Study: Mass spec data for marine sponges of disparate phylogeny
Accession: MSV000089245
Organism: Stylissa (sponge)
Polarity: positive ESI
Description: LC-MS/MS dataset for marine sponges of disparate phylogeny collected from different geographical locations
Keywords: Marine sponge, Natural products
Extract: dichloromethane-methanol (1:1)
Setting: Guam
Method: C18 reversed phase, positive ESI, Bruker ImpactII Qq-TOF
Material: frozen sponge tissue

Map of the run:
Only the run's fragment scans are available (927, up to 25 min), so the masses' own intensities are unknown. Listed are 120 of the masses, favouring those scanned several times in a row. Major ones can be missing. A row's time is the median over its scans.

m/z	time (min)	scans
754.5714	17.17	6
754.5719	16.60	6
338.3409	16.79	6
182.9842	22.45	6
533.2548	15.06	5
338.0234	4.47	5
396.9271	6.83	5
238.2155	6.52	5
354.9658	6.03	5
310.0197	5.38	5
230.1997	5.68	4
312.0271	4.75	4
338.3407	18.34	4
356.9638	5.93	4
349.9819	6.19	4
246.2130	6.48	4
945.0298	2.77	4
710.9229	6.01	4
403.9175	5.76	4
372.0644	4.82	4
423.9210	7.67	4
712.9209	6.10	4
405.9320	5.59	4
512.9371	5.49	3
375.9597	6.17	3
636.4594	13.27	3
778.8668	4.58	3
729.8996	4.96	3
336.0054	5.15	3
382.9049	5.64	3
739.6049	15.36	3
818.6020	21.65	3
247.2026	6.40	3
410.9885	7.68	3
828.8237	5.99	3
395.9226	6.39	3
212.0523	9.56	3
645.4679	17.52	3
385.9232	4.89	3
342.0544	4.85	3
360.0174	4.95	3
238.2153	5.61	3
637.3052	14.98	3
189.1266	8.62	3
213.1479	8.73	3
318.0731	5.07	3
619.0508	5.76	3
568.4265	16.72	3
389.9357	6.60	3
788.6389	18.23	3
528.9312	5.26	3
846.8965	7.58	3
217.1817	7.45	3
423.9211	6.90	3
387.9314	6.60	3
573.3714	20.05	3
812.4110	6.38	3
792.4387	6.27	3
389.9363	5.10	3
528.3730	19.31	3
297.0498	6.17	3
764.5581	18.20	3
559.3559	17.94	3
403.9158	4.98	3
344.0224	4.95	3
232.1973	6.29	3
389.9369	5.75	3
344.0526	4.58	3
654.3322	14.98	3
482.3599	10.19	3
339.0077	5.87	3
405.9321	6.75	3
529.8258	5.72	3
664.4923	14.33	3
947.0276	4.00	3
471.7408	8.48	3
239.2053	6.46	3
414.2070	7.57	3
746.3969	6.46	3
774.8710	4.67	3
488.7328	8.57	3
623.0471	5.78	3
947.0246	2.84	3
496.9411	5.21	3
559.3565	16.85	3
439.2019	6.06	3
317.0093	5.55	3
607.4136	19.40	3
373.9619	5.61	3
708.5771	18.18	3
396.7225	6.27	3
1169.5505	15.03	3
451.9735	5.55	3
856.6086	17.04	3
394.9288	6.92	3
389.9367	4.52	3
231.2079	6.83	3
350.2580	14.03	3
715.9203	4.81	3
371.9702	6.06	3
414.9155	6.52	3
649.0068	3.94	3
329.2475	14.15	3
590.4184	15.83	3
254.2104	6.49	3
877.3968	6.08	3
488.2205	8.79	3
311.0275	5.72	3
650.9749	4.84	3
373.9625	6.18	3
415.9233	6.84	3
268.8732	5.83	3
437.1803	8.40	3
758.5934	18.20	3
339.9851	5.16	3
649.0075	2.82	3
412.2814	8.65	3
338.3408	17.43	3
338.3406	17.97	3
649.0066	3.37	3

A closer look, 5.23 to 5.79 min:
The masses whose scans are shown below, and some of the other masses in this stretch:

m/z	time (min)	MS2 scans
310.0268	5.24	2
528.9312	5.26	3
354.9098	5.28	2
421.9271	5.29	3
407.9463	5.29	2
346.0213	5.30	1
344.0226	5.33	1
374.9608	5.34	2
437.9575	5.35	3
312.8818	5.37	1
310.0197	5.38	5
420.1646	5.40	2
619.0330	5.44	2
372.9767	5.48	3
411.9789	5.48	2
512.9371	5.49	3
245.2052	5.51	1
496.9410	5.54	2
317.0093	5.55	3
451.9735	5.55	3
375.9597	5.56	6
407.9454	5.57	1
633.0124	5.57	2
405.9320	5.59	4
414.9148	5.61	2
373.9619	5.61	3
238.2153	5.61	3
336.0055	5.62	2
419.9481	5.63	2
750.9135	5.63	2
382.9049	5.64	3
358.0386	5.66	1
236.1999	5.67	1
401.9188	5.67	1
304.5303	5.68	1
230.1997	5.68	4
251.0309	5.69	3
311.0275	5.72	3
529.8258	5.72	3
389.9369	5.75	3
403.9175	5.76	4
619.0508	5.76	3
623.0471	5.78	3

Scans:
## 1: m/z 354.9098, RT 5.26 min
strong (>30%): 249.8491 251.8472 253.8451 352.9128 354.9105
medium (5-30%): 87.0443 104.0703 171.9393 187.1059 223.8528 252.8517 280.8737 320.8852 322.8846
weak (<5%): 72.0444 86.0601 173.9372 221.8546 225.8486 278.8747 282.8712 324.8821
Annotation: Reads as inorganic or metal-containing ion.

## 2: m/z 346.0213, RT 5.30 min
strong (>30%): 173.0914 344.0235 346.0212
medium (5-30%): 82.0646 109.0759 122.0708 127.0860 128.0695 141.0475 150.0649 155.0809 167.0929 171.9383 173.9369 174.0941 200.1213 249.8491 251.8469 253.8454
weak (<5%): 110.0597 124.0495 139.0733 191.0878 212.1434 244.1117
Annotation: Tentative composition C12H15BrN3O4+. What was isolated is the M+2 isotope of that ion.

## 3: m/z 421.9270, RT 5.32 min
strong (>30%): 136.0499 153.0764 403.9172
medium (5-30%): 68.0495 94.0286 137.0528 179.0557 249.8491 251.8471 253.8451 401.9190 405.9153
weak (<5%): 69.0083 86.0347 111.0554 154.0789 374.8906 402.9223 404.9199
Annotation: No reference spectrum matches. No confident formula. Losses from the precursor: H2O to 403.9172, HF to 401.9190. By mass alone: 68.0495 C4H6N+.

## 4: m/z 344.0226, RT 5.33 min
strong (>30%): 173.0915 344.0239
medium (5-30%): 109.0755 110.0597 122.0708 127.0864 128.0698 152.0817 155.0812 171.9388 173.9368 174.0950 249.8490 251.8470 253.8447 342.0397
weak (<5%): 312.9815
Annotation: C12H15BrN3O4+; most likely C12H14BrN3O4 as [M+H]+. No structure assigned.
Structure candidates for C12H14BrN3O4 [M+H]+, most likely first:
manzacidin A, CC1(COC(=O)c2cc(Br)c[nH]2)CC(C(=O)O)N=CN1, p=0.60
CC1(COC(=O)c2ccc(Br)[nH]2)CC(C(=O)O)N=CN1, p=0.04
not listed, p=0.36
Assigned peaks:
109.0755 = C6H9N2+
110.0597 = C6H8NO+
122.0708 = C6H8N3+
127.0864 = C6H11N2O+
128.0698 = C6H10NO2+
152.0817 = C7H10N3O+
155.0812 = C7H11N2O2+
171.9388 = C5H3BrNO+
173.0915 = C7H13N2O3+
312.9815 = C11H10BrN2O4+ loss of CH5N
344.0239 = precursor

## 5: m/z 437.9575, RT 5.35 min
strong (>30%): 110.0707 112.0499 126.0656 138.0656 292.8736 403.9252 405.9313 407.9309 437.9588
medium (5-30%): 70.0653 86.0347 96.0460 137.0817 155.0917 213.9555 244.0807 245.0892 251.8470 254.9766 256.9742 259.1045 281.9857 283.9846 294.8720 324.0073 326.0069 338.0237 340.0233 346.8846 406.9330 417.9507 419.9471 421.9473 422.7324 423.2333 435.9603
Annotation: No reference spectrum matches. No confident formula. Losses from the precursor: H2O to 419.9471, CH4O to 405.9313. By mass alone: 70.0653 C4H8N+. Commonly read as 70.0653 (proline immonium), though other structures fit.

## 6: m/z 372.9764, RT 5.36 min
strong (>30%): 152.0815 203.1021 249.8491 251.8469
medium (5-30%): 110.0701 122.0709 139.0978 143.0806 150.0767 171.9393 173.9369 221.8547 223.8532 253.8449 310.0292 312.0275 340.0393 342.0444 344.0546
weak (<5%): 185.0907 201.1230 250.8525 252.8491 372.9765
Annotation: Reads as inorganic or metal-containing ion. This scan alone may not settle the call.

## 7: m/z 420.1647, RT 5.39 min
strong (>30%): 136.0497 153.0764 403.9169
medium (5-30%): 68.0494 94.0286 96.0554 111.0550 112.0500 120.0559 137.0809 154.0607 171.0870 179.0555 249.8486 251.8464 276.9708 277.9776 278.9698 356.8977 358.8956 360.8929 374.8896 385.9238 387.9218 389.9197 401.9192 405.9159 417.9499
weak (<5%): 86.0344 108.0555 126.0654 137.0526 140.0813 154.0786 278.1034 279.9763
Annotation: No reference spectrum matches. No confident formula. By mass alone: 111.0550 C5H7N2O+, 68.0494 C4H6N+.

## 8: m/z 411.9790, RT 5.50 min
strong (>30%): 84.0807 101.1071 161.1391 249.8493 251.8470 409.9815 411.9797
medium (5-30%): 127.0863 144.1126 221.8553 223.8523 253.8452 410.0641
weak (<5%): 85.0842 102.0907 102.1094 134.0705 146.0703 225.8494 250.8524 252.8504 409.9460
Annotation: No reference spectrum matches. No confident formula. By mass alone: 161.1391 C6H17N4O+, 101.1071 C5H13N2+, 84.0807 C5H10N+. Commonly read as 84.0807 (lysine or pipecolate immonium), though other structures fit.

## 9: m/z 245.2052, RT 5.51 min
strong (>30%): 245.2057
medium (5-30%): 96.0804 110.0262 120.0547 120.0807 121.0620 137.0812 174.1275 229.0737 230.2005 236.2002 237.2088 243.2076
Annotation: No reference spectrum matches. No confident formula.

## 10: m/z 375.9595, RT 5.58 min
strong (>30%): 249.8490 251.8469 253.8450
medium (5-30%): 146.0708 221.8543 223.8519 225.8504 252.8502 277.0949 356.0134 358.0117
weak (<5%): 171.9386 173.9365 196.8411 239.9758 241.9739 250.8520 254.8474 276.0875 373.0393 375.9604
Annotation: Reads as inorganic or metal-containing ion.

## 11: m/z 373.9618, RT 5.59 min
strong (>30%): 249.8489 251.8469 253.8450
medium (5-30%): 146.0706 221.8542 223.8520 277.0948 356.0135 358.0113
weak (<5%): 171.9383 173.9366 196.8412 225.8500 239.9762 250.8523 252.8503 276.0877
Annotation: Reads as inorganic or metal-containing ion.

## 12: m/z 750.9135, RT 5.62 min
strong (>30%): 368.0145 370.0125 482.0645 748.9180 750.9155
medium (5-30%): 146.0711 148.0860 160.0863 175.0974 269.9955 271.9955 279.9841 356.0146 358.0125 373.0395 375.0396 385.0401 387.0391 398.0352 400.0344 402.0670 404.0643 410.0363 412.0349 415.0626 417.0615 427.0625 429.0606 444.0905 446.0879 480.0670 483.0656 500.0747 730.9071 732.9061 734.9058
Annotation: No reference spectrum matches. No confident formula. Losses from the precursor: H2O to 732.9061, HF to 730.9071.

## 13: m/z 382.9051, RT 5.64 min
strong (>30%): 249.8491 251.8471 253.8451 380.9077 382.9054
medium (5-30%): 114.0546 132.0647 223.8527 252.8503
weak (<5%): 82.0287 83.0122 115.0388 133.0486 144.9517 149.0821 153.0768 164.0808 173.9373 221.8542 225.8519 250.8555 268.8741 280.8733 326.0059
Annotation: Reads as inorganic or metal-containing ion.

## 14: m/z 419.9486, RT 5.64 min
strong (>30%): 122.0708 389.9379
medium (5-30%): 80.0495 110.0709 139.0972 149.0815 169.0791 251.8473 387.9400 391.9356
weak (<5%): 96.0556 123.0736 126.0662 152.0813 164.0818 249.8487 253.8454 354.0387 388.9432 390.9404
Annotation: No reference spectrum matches. No confident formula. Losses from the precursor: CH2O to 389.9379. By mass alone: 80.0495 C5H6N+.

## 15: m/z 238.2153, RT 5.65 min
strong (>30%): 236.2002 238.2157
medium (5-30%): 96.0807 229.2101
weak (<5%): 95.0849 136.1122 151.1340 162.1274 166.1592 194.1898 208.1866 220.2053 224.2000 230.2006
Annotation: Tentative composition C15H28NO+. This scan alone may not settle the call.

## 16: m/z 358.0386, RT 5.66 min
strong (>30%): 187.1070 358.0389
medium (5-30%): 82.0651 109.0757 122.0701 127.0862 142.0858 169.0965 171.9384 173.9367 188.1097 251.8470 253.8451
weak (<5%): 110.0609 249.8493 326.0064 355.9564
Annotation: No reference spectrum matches. No confident formula. By mass alone: 109.0757 C6H9N2+, 82.0651 C5H8N+.

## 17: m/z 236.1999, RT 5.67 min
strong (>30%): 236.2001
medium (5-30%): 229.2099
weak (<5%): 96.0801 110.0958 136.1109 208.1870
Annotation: C15H26NO+; most likely C15H25NO as [M+H]+. No structure assigned.
Structure candidates for C15H25NO [M+H]+, most likely first:
C#CCN1CCCC2(CCOC(C)(CC)C2)C1, p=0.33
CC(C)=C1C=C(N2CCOCC2)CC(C)(C)C1, p=0.06
not listed, p=0.61
Assigned peaks:
96.0801 = C6H10N+
110.0958 = C7H12N+
136.1109 = C9H14N+
236.2001 = precursor

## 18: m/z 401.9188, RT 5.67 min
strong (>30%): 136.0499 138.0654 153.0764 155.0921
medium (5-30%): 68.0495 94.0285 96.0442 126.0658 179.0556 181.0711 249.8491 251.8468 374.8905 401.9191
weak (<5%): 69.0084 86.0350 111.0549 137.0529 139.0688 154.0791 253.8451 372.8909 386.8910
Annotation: C11H10Br2N5O2+; most likely C11H9Br2N5O2 as [M+H]+. No structure assigned.
Assigned peaks:
68.0495 = C4H6N+
94.0285 = C5H4NO+
96.0442 = C5H6NO+
126.0658 = C5H8N3O+
136.0499 = C6H6N3O+
138.0654 = C6H8N3O+
153.0764 = C6H9N4O+
179.0556 = C7H7N4O2+
181.0711 = C7H9N4O2+
249.8491 = C5H2Br2NO+
401.9191 = precursor

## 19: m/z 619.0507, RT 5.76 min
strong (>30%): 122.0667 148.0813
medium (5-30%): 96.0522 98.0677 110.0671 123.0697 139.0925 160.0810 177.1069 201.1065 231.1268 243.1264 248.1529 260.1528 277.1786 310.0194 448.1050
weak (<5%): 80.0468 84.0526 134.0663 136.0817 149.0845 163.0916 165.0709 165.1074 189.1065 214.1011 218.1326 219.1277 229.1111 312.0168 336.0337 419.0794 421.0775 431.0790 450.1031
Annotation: C22H25Br2N10O2+; most likely C22H24Br2N10O2 as [M+H]+. No structure assigned.
Structure candidates for C22H24Br2N10O2 [M+H]+, most likely first:
Sceptrin, N=c1[nH]cc(C2C(CNC(=O)c3cc(Br)c[nH]3)C(CNC(=O)c3cc(Br)c[nH]3)C2c2c[nH]c(=N)[nH]2)[nH]1, p=0.41
Ageliferin, Nc1nc(C2c3[nH]c(N)nc3CC(CNC(=O)c3cc(Br)c[nH]3)C2CNC(=O)c2cc(Br)c[nH]2)c[nH]1, p=0.14
Nc1ncc(C(CCNC(=O)c2cc(Br)c[nH]2)c2[nH]c(N)nc2C=CCNC(=O)c2cc(Br)c[nH]2)[nH]1, p=0.04
not listed, p=0.41
Assigned peaks:
231.1268 = C14H17NO2+•
243.1264 = C15H17NO2+•
248.1529 = C14H20N2O2+•
310.0194 = C12H13BrN3O2+
448.1050 = C18H23BrN7O2+

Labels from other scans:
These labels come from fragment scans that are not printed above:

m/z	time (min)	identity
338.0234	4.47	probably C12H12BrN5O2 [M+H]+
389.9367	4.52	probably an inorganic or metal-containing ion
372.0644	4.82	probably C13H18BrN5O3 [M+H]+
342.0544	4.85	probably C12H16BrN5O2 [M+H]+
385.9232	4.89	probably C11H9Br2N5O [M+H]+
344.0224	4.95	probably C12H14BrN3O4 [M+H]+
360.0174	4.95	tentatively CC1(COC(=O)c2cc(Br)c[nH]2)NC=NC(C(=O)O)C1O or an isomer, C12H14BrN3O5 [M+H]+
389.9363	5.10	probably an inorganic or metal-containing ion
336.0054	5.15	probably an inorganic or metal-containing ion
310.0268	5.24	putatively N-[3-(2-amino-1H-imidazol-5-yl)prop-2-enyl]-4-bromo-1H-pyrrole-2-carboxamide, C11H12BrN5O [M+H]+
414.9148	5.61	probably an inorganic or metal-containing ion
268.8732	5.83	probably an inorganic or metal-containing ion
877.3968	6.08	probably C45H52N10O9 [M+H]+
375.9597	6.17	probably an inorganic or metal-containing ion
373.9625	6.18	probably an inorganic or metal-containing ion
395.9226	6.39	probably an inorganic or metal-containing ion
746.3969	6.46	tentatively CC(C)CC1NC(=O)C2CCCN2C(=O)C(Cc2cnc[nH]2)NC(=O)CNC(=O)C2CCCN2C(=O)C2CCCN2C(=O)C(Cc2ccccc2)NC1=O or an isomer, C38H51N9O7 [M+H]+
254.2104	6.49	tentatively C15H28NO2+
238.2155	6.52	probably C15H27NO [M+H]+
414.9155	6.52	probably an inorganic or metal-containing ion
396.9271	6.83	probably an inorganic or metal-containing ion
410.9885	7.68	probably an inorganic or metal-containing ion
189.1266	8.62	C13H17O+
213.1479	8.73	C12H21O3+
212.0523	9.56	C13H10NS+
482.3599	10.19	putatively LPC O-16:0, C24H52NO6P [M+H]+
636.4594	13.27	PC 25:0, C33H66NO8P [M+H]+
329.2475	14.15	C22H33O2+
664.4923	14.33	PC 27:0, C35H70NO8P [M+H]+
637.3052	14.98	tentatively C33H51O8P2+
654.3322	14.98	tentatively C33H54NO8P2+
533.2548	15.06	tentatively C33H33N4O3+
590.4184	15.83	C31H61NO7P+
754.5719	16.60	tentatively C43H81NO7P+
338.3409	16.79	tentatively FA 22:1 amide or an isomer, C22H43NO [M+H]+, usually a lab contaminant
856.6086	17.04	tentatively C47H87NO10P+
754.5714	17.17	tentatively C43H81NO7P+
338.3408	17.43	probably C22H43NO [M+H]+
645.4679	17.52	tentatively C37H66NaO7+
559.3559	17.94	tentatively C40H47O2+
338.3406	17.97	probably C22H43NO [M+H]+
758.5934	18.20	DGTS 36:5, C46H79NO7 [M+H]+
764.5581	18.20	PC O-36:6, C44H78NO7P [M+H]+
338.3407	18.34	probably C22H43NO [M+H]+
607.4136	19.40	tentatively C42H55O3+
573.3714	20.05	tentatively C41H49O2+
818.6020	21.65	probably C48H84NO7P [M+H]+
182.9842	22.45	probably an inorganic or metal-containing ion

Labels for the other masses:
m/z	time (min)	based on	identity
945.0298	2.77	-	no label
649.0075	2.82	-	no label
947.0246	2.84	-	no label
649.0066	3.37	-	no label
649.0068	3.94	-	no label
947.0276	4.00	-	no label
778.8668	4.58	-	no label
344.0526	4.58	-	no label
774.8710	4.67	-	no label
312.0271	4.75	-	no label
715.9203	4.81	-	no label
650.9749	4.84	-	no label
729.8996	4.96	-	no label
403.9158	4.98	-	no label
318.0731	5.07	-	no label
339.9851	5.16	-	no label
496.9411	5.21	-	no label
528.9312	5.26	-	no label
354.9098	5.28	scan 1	probably an inorganic or metal-containing ion
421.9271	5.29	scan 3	no label
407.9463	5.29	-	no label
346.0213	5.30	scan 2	perhaps an isotope peak of C12H15BrN3O4+
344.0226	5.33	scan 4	probably C12H14BrN3O4 [M+H]+
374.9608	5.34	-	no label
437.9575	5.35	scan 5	no label
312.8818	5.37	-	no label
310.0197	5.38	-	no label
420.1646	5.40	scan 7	no label
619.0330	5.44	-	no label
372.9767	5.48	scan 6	probably an inorganic or metal-containing ion
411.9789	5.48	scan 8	no label
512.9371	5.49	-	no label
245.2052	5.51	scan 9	no label
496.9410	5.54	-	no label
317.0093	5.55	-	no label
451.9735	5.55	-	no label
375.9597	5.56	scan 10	probably an inorganic or metal-containing ion
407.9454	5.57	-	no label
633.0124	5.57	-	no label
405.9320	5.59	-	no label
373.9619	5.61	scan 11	probably an inorganic or metal-containing ion
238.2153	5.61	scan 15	tentatively C15H28NO+
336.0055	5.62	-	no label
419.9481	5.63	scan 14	no label
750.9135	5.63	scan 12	no label
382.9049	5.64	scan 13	probably an inorganic or metal-containing ion
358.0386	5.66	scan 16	no label
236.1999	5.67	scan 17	probably C15H25NO [M+H]+
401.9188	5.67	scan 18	probably C11H9Br2N5O2 [M+H]+
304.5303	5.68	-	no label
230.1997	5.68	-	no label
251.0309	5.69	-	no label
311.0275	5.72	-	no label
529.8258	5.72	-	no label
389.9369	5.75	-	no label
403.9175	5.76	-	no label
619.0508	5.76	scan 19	probably C22H24Br2N10O2 [M+H]+
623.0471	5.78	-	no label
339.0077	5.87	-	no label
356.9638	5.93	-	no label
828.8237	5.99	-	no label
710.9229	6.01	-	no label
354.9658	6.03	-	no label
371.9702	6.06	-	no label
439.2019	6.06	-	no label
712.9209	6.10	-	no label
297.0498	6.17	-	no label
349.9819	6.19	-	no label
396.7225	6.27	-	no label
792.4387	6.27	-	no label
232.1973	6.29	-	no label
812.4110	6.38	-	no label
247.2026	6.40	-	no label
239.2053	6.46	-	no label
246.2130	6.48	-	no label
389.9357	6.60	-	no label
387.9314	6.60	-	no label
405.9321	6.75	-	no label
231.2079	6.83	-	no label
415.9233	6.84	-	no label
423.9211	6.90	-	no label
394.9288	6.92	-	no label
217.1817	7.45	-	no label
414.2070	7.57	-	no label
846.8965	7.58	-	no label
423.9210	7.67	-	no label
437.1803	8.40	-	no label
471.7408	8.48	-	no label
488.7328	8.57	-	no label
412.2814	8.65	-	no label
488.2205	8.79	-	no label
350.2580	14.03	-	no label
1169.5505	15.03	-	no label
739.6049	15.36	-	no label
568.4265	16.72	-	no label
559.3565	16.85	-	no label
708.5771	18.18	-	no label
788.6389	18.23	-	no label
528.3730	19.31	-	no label